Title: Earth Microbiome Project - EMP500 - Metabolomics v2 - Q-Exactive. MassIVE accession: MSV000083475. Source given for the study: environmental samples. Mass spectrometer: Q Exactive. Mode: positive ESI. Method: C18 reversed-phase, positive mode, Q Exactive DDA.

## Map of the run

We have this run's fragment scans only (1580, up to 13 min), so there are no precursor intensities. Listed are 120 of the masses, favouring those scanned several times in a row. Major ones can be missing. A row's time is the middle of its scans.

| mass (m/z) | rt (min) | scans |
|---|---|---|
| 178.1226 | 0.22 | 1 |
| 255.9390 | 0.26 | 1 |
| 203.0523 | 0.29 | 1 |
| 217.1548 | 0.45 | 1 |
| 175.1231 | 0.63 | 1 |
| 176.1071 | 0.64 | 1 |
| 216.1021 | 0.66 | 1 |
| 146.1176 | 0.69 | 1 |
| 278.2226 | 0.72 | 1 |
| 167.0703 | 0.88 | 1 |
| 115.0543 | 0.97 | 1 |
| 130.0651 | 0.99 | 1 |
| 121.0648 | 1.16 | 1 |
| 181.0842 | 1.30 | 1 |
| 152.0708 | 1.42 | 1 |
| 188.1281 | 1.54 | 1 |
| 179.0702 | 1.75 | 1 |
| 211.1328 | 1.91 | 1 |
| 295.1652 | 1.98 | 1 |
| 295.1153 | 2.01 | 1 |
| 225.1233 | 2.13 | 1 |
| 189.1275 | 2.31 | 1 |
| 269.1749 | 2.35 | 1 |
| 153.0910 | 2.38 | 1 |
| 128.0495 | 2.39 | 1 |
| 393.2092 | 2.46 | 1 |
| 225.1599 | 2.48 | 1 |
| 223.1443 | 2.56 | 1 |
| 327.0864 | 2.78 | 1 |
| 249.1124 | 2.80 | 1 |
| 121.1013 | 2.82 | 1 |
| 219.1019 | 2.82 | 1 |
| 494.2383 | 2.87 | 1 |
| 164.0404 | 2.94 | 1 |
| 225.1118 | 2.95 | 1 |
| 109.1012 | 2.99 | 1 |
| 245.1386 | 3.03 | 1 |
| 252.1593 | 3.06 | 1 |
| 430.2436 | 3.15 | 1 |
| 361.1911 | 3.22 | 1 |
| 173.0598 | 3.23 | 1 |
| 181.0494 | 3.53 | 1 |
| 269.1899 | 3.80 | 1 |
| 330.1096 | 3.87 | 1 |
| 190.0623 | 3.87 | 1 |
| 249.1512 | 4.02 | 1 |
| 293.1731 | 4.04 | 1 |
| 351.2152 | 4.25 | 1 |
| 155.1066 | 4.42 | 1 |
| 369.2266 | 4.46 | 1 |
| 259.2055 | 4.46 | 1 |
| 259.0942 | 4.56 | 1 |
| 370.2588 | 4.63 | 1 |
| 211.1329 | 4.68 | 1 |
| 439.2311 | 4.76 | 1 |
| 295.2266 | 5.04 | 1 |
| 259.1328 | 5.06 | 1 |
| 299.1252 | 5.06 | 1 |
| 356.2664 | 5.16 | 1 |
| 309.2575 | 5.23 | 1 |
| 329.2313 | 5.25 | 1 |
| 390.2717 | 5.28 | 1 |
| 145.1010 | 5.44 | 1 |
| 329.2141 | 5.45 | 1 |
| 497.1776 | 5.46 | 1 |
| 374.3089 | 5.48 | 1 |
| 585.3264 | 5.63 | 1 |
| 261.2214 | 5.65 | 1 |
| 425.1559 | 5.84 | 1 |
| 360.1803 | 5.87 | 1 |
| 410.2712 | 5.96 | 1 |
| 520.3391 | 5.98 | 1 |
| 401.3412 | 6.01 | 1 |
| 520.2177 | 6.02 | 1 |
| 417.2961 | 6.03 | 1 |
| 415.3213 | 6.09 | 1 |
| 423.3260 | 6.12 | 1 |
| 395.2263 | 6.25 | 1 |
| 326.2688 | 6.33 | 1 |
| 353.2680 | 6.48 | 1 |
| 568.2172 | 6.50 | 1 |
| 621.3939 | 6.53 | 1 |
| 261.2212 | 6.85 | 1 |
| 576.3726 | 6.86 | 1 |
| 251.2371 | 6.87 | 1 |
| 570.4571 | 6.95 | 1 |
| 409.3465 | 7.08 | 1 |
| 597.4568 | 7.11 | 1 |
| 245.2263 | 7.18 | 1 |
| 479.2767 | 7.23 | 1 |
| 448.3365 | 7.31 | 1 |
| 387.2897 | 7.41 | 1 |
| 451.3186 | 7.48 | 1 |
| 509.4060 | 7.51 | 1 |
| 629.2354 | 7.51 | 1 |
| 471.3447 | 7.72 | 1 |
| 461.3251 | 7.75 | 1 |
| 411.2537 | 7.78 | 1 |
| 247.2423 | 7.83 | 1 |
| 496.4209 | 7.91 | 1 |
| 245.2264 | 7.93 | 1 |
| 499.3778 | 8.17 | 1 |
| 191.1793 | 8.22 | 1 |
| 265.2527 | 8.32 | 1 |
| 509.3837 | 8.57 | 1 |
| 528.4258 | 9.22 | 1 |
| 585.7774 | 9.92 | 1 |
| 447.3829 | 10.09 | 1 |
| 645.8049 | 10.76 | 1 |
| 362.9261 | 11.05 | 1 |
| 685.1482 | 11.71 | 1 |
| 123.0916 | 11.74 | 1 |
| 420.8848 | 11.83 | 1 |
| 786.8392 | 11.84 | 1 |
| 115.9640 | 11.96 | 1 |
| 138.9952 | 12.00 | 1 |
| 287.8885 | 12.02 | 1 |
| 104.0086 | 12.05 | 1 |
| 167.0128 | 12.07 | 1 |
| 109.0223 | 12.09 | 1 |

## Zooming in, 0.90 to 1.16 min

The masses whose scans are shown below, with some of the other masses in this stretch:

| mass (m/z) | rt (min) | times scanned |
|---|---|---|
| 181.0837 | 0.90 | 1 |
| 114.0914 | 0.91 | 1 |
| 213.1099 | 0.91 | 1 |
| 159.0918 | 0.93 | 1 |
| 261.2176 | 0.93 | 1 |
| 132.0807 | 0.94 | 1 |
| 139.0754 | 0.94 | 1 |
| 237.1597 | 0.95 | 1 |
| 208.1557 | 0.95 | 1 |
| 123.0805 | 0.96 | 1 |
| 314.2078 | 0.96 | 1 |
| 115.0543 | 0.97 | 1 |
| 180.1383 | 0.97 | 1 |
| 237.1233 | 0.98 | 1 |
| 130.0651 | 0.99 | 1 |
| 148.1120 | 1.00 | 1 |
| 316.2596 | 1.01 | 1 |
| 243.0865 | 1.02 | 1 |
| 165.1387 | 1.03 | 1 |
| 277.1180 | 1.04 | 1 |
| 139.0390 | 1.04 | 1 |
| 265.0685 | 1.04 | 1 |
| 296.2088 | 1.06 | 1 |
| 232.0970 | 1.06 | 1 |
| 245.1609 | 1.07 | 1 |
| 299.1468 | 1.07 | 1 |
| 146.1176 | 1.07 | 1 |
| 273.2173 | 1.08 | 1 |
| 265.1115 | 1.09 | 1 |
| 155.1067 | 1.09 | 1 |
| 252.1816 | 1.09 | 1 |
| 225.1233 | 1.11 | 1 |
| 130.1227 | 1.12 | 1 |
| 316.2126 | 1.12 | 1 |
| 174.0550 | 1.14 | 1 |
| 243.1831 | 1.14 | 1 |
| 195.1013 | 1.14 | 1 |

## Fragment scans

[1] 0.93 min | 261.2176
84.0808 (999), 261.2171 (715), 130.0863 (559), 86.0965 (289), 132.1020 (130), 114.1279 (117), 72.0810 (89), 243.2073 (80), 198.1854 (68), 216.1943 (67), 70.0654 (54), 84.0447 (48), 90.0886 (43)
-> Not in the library, but it fragments like Lys-C8:0 (CCCCCCCC(=O)NC(CCCCN)C(=O)O) offset by -12.0000 = -C. Likely C13H28N2O3, observed as [M+H]+. The link is tentative.
Peaks: 70.0654 C4H8N+ | 72.0810 C4H10N+ | 84.0447 C4H6NO+ | 84.0808 C5H10N+ | 86.0965 C5H12N+ | 114.1279 C7H16N+ | 130.0863 C6H12NO2+ | 198.1854 C12H24NO+ | 243.2073 C13H27N2O2+ | 261.2171 C13H29N2O3+ (precursor)

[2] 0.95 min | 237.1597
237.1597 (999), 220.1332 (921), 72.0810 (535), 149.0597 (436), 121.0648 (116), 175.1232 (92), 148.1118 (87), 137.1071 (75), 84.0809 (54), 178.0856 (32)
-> Ion C13H21N2O2+, likely [M+H]+ of C13H20N2O2; structure open. Confidence 0.97. Likely class: Benzene and substituted derivatives.
Possible structures for C13H20N2O2 [M+H]+ (probability): N-(4-aminobutyl)-3-(2-hydroxyphenyl)propanamide, NCCCCNC(=O)CCc1ccccc1O (10%) | N-(4-aminobutyl)-3-(4-hydroxyphenyl)propanimidic acid, NCCCCNC(=O)CCc1ccc(O)cc1 (8%) | NCCCCNC(=O)CCc1cccc(O)c1 (in silico) (3%) | not listed (79%)
Peaks: 72.0810 C4H10N+ | 84.0809 C5H10N+ | 121.0648 C8H9O+ | 137.1071 C8H13N2+ | 148.1118 C10H14N+ | 149.0597 C9H9O2+ | 175.1232 C11H15N2+ | 220.1332 C13H18NO2+ | 237.1597 C13H21N2O2+ (precursor)

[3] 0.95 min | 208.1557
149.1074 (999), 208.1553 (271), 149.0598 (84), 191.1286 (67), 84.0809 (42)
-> Ion C10H18N5+, likely [M+H]+ of C10H17N5; structure open. Confidence 0.82.
Possible structures for C10H17N5 [M+H]+ (probability): 2-[4-(pyridin-2-ylamino)butyl]guanidine, NC(N)=NCCCCNc1ccccn1 (16%) | Cc1cc(N)nc(CCCN=C(N)N)c1 (in silico) (3%) | not listed (81%)
Peaks: 84.0809 C5H10N+ | 149.1074 C9H13N2+ | 191.1286 C10H15N4+ | 208.1553 C10H18N5+ (precursor)

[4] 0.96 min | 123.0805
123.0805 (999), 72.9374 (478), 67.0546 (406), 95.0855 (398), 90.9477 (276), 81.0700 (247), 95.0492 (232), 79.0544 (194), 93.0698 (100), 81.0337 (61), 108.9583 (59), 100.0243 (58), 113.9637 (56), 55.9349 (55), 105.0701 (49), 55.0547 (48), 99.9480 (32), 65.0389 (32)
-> The ion is C8H11O+. Confidence 1.00.
Peaks: 55.0547 C4H7+ | 65.0389 C5H5+ | 67.0546 C5H7+ | 79.0544 C6H7+ | 81.0337 C5H5O+ | 81.0700 C6H9+ | 93.0698 C7H9+ | 95.0492 C6H7O+ | 95.0855 C7H11+ | 105.0701 C8H9+ | 123.0805 C8H11O+ (precursor)

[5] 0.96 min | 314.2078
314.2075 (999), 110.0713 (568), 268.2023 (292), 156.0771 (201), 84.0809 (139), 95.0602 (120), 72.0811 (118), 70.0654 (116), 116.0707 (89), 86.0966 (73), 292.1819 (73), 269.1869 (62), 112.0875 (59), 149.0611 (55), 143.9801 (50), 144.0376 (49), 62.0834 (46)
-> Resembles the [M+H]+ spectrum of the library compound (CCCCCCCCC(=O)NC(Cc1c[nH]cn1)C(=O)O, m/z 296.1969); the precursor differs by +H2O. Ion formula C15H28N3O4+. The scaffold is a hypothesis.
Peaks: 70.0654 C4H8N+ | 72.0811 C4H10N+ | 84.0809 C5H10N+ | 86.0966 C5H12N+ | 95.0602 C5H7N2+ | 110.0713 C5H8N3+ | 112.0875 C5H10N3+ | 116.0707 C5H10NO2+ | 156.0771 C6H10N3O2+ | 268.2023 C14H26N3O2+ | 314.2075 C15H28N3O4+ (precursor)

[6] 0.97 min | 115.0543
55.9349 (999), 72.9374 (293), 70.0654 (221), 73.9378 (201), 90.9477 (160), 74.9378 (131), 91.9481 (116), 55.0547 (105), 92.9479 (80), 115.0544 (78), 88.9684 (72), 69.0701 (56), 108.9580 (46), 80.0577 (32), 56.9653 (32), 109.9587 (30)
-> Reads as inorganic or metal-containing ion. Confidence 0.80.

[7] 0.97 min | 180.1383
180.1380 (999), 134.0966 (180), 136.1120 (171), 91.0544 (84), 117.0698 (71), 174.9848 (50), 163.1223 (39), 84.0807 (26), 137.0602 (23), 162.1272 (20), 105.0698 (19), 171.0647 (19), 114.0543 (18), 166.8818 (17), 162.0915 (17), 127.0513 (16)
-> The ion is C11H18NO+. Confidence 1.00.
Peaks: 84.0807 C5H10N+ | 91.0544 C7H7+ | 105.0698 C8H9+ | 117.0698 C9H9+ | 134.0966 C9H12N+ | 136.1120 C9H14N+ | 162.1272 C11H16N+ | 180.1380 C11H18NO+ (precursor)

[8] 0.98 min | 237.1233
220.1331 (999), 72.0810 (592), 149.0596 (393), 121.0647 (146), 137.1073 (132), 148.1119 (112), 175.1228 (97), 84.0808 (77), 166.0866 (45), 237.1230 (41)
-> Ion C12H17N2O3+, likely [M+H]+ of C12H16N2O3; structure open. Confidence 0.91. Likely class: Carboxylic acids and derivatives.
Possible structures for C12H16N2O3 [M+H]+ (probability): Ala-phe, CC(N)C(=O)NC(Cc1ccccc1)C(=O)O (16%) | beta-Ala-Phe, NCCC(=O)NC(Cc1ccccc1)C(=O)O (10%) | 2-[[2-(methylamino)acetyl]amino]-3-phenylpropanoic acid, CNCC(=O)NC(Cc1ccccc1)C(=O)O (in silico) (3%) | not listed (71%)
Peaks: 72.0810 C4H10N+ | 84.0808 C5H10N+ | 121.0647 C8H9O+ | 137.1073 C8H13N2+ | 148.1119 C10H14N+ | 149.0596 C9H9O2+ | 166.0866 C9H12NO2+ | 175.1228 C11H15N2+ | 237.1230 C12H17N2O3+ (precursor)

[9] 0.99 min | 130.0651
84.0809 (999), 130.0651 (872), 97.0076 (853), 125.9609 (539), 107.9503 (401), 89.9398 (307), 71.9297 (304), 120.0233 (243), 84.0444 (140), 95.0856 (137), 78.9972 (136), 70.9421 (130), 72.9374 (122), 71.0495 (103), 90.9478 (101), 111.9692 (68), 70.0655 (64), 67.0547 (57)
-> Tentative composition C9H8N+. This scan alone may not settle the call. Some main peaks are unassigned, so the spectrum may be mixed.

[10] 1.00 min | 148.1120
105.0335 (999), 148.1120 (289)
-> Tentative composition C10H14N+. Possibly formed in the source. Some main peaks are unassigned, so the spectrum may be mixed.

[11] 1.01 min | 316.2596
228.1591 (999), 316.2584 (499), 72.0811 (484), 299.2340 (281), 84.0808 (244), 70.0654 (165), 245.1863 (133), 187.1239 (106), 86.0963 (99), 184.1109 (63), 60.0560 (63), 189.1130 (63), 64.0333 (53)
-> Ion C16H34N3O3+, likely [M+H]+ of C16H33N3O3; structure open. Confidence 0.94.
Possible structures for C16H33N3O3 [M+H]+ (probability): NCCCCNCCCNC(=O)CCCCCCCC(=O)O (in silico) (14%) | NCCCNCCCCNC(=O)CCCCCCCC(=O)O (in silico) (6%) | not listed (80%)
Peaks: 70.0654 C4H8N+ | 72.0811 C4H10N+ | 84.0808 C5H10N+ | 86.0963 C5H12N+ | 228.1591 C12H22NO3+ | 245.1863 C12H25N2O3+ | 316.2584 C16H34N3O3+ (precursor)

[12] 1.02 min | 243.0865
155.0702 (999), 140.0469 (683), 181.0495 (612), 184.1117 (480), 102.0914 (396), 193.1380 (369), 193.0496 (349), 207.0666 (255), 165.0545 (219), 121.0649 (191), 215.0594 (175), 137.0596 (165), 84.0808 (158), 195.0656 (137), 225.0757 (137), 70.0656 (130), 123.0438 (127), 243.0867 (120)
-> Losses from the precursor: H2O to 225.0757. By mass alone: 155.0702 C8H11O3+, 123.0438 C7H7O2+, 121.0649 C8H9O+, 84.0808 C5H10N+, 70.0656 C4H8N+.

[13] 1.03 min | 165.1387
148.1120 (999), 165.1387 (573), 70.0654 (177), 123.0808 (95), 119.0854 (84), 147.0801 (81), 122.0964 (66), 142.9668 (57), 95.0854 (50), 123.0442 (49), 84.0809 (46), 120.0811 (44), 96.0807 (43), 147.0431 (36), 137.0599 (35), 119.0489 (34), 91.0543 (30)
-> Ion C10H17N2+, likely [M+H]+ of C10H16N2; structure open. Confidence 0.72.
Peaks: 70.0654 C4H8N+ | 84.0809 C5H10N+ | 95.0854 C7H11+ | 96.0807 C6H10N+ | 119.0854 C9H11+ | 120.0811 C8H10N+ | 122.0964 C8H12N+ | 148.1120 C10H14N+ | 165.1387 C10H17N2+ (precursor)

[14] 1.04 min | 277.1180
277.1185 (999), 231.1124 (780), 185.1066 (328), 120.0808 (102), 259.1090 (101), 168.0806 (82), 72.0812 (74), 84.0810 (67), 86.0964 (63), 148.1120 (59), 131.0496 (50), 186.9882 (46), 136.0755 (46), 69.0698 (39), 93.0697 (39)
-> Ion C14H17N2O4+, likely [M+H]+ of C14H16N2O4; structure open. Confidence 0.86.
Peaks: 69.0698 C5H9+ | 72.0812 C4H10N+ | 84.0810 C5H10N+ | 86.0964 C5H12N+ | 93.0697 C7H9+ | 120.0808 C8H10N+ | 131.0496 C9H7O+ | 136.0755 C8H10NO+ | 148.1120 C10H14N+ | 168.0806 C12H10N+ | 185.1066 C12H13N2+ | 231.1124 C13H15N2O2+ | 277.1185 C14H17N2O4+ (precursor)

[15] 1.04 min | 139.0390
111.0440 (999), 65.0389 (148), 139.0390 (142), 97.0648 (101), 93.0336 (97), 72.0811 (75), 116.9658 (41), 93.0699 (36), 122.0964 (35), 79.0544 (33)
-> Ion C7H7O3+, likely [M+H]+ of C7H6O3; structure open. Confidence 0.92.
Possible structures for C7H6O3 [M+H]+ (probability): 3,4-Dihydroxybenzaldehyde, O=Cc1ccc(O)c(O)c1 (18%) | 3,5-Dihydroxybenzaldehyde, O=Cc1cc(O)cc(O)c1 (7%) | 2,3-Dihydroxybenzaldehyde, O=Cc1cccc(O)c1O (5%) | 2,5-Dihydroxybenzaldehyde, O=Cc1cc(O)ccc1O (3%) | not listed (67%)
Peaks: 65.0389 C5H5+ | 93.0336 C6H5O+ | 111.0440 C6H7O2+ | 139.0390 C7H7O3+ (precursor)

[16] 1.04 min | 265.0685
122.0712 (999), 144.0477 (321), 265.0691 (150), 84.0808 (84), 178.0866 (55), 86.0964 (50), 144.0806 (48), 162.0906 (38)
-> By mass alone: 122.0712 C6H8N3+, 86.0964 C5H12N+, 84.0808 C5H10N+.

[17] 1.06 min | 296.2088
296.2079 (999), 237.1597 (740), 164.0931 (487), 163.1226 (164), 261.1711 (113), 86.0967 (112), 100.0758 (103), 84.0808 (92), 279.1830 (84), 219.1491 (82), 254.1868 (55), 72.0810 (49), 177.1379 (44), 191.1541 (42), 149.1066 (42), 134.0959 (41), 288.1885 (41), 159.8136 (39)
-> Losses from the precursor: NH3 to 279.1830, H2O + NH3 to 261.1711. Candidate ion formulas, none certain: C14H26N5O2+ 0.63. Top candidate: [M+H]+ of C14H25N5O2. If C14H26N5O2+: fragment formulas: 261.1711 C14H21N4O+, 254.1868 C13H24N3O2+, 237.1597 C13H21N2O2+, 219.1491 C13H19N2O+, 191.1541 C12H19N2+, 177.1379 C11H17N2+, 164.0931 C7H10N5+, 163.1226 C10H15N2+, 149.1066 C9H13N2+, 134.0959 C9H12N+, 100.0758 C5H10NO+, 86.0967 C5H12N+, 84.0808 C5H10N+, 72.0810 C4H10N+.

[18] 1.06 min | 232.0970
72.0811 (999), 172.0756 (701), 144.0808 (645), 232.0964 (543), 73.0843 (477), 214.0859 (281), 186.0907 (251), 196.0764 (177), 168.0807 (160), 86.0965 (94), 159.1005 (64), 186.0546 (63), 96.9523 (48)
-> The ion is C13H14NO3+. Confidence 0.98.
Possible structures for C13H13NO3 [M+H]+ (probability): 2-(1,3,4,9-tetrahydropyrano[3,4-b]indol-1-yl)acetic acid, O=C(O)CC1OCCc2c1[nH]c1ccccc21 (24%) | 5-(1H-indol-3-yl)-2-oxopentanoic acid, O=C(O)C(=O)CCCc1c[nH]c2ccccc12 (4%) | not listed (72%)
Peaks: 144.0808 C10H10N+ | 168.0807 C12H10N+ | 172.0756 C11H10NO+ | 186.0546 C11H8NO2+ | 186.0907 C12H12NO+ | 196.0764 C13H10NO+ | 214.0859 C13H12NO2+ | 232.0964 C13H14NO3+ (precursor)

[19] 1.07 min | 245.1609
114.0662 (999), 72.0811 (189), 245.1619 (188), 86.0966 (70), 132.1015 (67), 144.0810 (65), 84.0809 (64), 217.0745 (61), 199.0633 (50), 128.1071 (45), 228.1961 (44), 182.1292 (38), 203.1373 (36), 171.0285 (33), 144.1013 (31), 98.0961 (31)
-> Ion C10H21N4O3+, likely [M+H]+ of C10H20N4O3; structure open. Confidence 0.94. Likely class: Carboxylic acids and derivatives.
Possible structures for C10H20N4O3 [M+H]+ (probability): CCC(C)C(NC(=O)CN(C)C(=N)N)C(=O)O (10%) | CC(C)CC(NC(=O)CN(C)C(=N)N)C(=O)O (10%) | not listed (80%)
Peaks: 72.0811 C4H10N+ | 84.0809 C5H10N+ | 86.0966 C5H12N+ | 114.0662 C4H8N3O+ | 128.1071 C7H14NO+ | 132.1015 C6H14NO2+ | 245.1619 C10H21N4O3+ (precursor)

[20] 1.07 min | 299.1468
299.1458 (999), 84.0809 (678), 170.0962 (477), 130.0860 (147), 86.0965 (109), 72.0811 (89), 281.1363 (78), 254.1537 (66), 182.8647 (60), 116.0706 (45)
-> Losses from the precursor: H2O to 281.1363. By mass alone: 170.0962 C12H12N+, 130.0860 C6H12NO2+, 116.0706 C5H10NO2+, 86.0965 C5H12N+, 84.0809 C5H10N+, 72.0811 C4H10N+.

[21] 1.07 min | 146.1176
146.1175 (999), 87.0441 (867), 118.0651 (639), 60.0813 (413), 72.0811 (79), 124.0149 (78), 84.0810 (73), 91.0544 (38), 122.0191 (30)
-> The ion is C7H16NO2+. This scan alone may not settle the call. Confidence 0.98.
Peaks: 60.0813 C3H10N+ | 72.0811 C4H10N+ | 84.0810 C5H10N+ | 87.0441 C4H7O2+ | 146.1175 C7H16NO2+ (precursor)

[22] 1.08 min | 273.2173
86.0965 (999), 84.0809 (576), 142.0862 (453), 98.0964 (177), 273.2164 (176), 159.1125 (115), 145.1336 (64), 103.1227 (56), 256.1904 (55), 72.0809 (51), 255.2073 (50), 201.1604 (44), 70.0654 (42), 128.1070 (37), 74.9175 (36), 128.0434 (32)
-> Ion C14H29N2O3+, likely [M+H]+ of C14H28N2O3; structure open. Confidence 0.88.
Peaks: 70.0654 C4H8N+ | 72.0809 C4H10N+ | 84.0809 C5H10N+ | 86.0965 C5H12N+ | 98.0964 C6H12N+ | 103.1227 C5H15N2+ | 142.0862 C7H12NO2+ | 145.1336 C7H17N2O+ | 159.1125 C7H15N2O2+ | 201.1604 C10H21N2O2+ | 255.2073 C14H27N2O2+ | 256.1904 C14H26NO3+ | 273.2164 C14H29N2O3+ (precursor)

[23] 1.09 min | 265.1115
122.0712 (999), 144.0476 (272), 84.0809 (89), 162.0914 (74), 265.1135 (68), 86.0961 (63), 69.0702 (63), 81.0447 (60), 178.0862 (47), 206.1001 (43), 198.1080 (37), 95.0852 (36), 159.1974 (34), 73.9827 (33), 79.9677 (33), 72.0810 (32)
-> The ion is C12H17N4OS+. Confidence 1.00. Likely class: Diazines.
Peaks: 69.0702 C5H9+ | 81.0447 C4H5N2+ | 84.0809 C5H10N+ | 86.0961 C5H12N+ | 122.0712 C6H8N3+ | 144.0476 C6H10NOS+ | 162.0914 C10H12NO+ | 265.1135 C12H17N4OS+ (precursor)

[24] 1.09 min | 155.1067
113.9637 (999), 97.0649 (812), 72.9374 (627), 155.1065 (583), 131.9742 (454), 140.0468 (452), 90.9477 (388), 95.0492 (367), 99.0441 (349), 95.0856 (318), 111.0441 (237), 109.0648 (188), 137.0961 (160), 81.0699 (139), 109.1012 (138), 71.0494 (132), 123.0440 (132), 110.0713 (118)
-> Ion C9H15O2+, likely [M+H]+ of C9H14O2; structure open.

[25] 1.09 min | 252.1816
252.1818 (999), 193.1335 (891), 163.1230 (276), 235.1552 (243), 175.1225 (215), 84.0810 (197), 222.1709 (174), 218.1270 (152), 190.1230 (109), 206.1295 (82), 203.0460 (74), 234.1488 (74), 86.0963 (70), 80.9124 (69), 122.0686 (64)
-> Tentative composition C12H22N5O+. Confidence 0.68.
Possible structures for C12H21N5O [M+H]+ (probability): Arglecin, CC(C)Cc1ncc(CCCNC(=N)N)[nH]c1=O (26%) | CC(C)C1C(=O)C(CCCNC(=N)N)=NC=C1N (13%) | not listed (61%)
Peaks: 84.0810 C5H10N+ | 86.0963 C5H12N+ | 163.1230 C10H15N2+ | 175.1225 C11H15N2+ | 193.1335 C11H17N2O+ | 206.1295 C11H16N3O+ | 222.1709 C11H20N5+ | 235.1552 C12H19N4O+ | 252.1818 C12H22N5O+ (precursor)

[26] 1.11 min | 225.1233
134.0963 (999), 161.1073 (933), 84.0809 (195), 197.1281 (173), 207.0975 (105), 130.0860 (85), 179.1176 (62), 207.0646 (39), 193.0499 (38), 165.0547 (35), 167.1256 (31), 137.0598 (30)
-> [M+H]+ of C11H16N2O3; best candidate, uncertain: 2-amino-6-(2-formylpyrrol-1-yl)hexanoic acid, NC(CCCCn1cccc1C=O)C(=O)O. Confidence 0.52. Likely class: Carboxylic acids and derivatives.
Possible structures for C11H16N2O3 [M+H]+ (probability): 2-amino-6-(2-formylpyrrol-1-yl)hexanoic acid, NC(CCCCn1cccc1C=O)C(=O)O (52%) | not listed (48%)
Peaks: 84.0809 C5H10N+ | 130.0860 C6H12NO2+ | 134.0963 C9H12N+ | 161.1073 C10H13N2+ | 179.1176 C10H15N2O+ | 197.1281 C10H17N2O2+

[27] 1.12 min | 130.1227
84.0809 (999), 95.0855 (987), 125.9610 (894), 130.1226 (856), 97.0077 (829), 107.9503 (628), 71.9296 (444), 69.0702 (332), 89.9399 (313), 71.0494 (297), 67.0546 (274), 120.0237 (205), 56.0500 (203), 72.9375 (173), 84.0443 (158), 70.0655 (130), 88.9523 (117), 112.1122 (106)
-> Ion C7H16NO+, likely [M+H]+ of C7H15NO; structure open.

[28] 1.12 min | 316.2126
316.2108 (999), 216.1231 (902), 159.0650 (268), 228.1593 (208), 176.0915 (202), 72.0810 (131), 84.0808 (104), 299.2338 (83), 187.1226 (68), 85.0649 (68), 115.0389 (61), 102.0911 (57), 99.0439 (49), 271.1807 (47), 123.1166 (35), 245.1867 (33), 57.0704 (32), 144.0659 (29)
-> [M+H]+ of C16H29NO5; best candidate, uncertain: COC(=O)CCC(=O)OCCN1C(C)(C)CC(O)CC1(C)C. Confidence 0.63.
Possible structures for C16H29NO5 [M+H]+ (probability): COC(=O)CCC(=O)OCCN1C(C)(C)CC(O)CC1(C)C (63%) | C=C(CC(=O)OC)OOCCN1C(C)(C)CC(O)CC1(C)C (6%) | COC(=O)CCC(=O)OCCN1C(C)(C)CCC(O)C1(C)C (3%) | not listed (28%)
Peaks: 72.0810 C4H10N+ | 84.0808 C5H10N+ | 85.0649 C5H9O+ | 99.0439 C5H7O2+ | 102.0911 C5H12NO+ | 115.0389 C5H7O3+ | 159.0650 C7H11O4+ | 176.0915 C7H14NO4+ | 216.1231 C10H18NO4+ | 228.1593 C12H22NO3+ | 316.2108 C16H30NO5+ (precursor)

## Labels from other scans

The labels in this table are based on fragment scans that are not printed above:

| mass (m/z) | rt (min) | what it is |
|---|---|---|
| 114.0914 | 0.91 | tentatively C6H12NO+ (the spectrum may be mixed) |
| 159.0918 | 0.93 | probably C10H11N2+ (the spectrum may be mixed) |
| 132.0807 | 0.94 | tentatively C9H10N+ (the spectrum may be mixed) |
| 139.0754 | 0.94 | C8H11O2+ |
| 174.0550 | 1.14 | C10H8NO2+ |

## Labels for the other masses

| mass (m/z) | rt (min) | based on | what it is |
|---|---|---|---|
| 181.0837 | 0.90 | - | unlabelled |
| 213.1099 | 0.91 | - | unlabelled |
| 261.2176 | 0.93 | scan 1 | probably C13H28N2O3 [M+H]+ |
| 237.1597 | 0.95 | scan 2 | probably C13H20N2O2 [M+H]+ |
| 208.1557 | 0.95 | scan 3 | probably C10H17N5 [M+H]+ |
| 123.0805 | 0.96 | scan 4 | C8H11O+ |
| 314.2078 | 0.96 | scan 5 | C15H28N3O4+ |
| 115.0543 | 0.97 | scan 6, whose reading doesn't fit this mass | unlabelled |
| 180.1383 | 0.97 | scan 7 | C11H18NO+ |
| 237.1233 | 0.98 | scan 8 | probably C12H16N2O3 [M+H]+ |
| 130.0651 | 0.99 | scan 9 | tentatively C9H8N+ (the spectrum may be mixed) |
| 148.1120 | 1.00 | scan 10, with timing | probably [M+H-NH3]+ of the molecule that gives 165.1387 (C10H16N2) |
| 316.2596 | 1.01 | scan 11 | probably C16H33N3O3 [M+H]+ |
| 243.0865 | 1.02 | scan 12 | unlabelled |
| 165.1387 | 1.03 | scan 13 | probably C10H16N2 [M+H]+ |
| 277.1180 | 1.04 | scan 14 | probably C14H16N2O4 [M+H]+ |
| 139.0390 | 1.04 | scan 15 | probably C7H6O3 [M+H]+ |
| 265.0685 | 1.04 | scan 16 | unlabelled |
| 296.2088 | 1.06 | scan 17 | unlabelled |
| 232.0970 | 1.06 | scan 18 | C13H14NO3+ |
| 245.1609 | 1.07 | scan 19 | probably C10H20N4O3 [M+H]+ |
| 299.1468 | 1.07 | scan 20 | unlabelled |
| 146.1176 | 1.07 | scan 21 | probably C7H16NO2+ |
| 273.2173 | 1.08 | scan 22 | probably C14H28N2O3 [M+H]+ |
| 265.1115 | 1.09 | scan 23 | C12H17N4OS+ |
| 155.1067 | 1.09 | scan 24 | probably C9H14O2 [M+H]+ |
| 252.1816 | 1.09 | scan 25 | tentatively C12H22N5O+ |
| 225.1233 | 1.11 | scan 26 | tentatively 2-amino-6-(2-formylpyrrol-1-yl)hexanoic acid, C11H16N2O3 [M+H]+ |
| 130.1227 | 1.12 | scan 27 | probably C7H15NO [M+H]+ |
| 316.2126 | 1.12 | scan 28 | tentatively COC(=O)CCC(=O)OCCN1C(C)(C)CC(O)CC1(C)C, C16H29NO5 [M+H]+, usually a lab contaminant |
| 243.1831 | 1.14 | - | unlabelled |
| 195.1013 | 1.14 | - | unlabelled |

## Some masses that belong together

- At 1.03 min, 2 masses probably come from one molecule, C10H16N2: 165.1387 [M+H]+ and 148.1120 [M+H-NH3]+.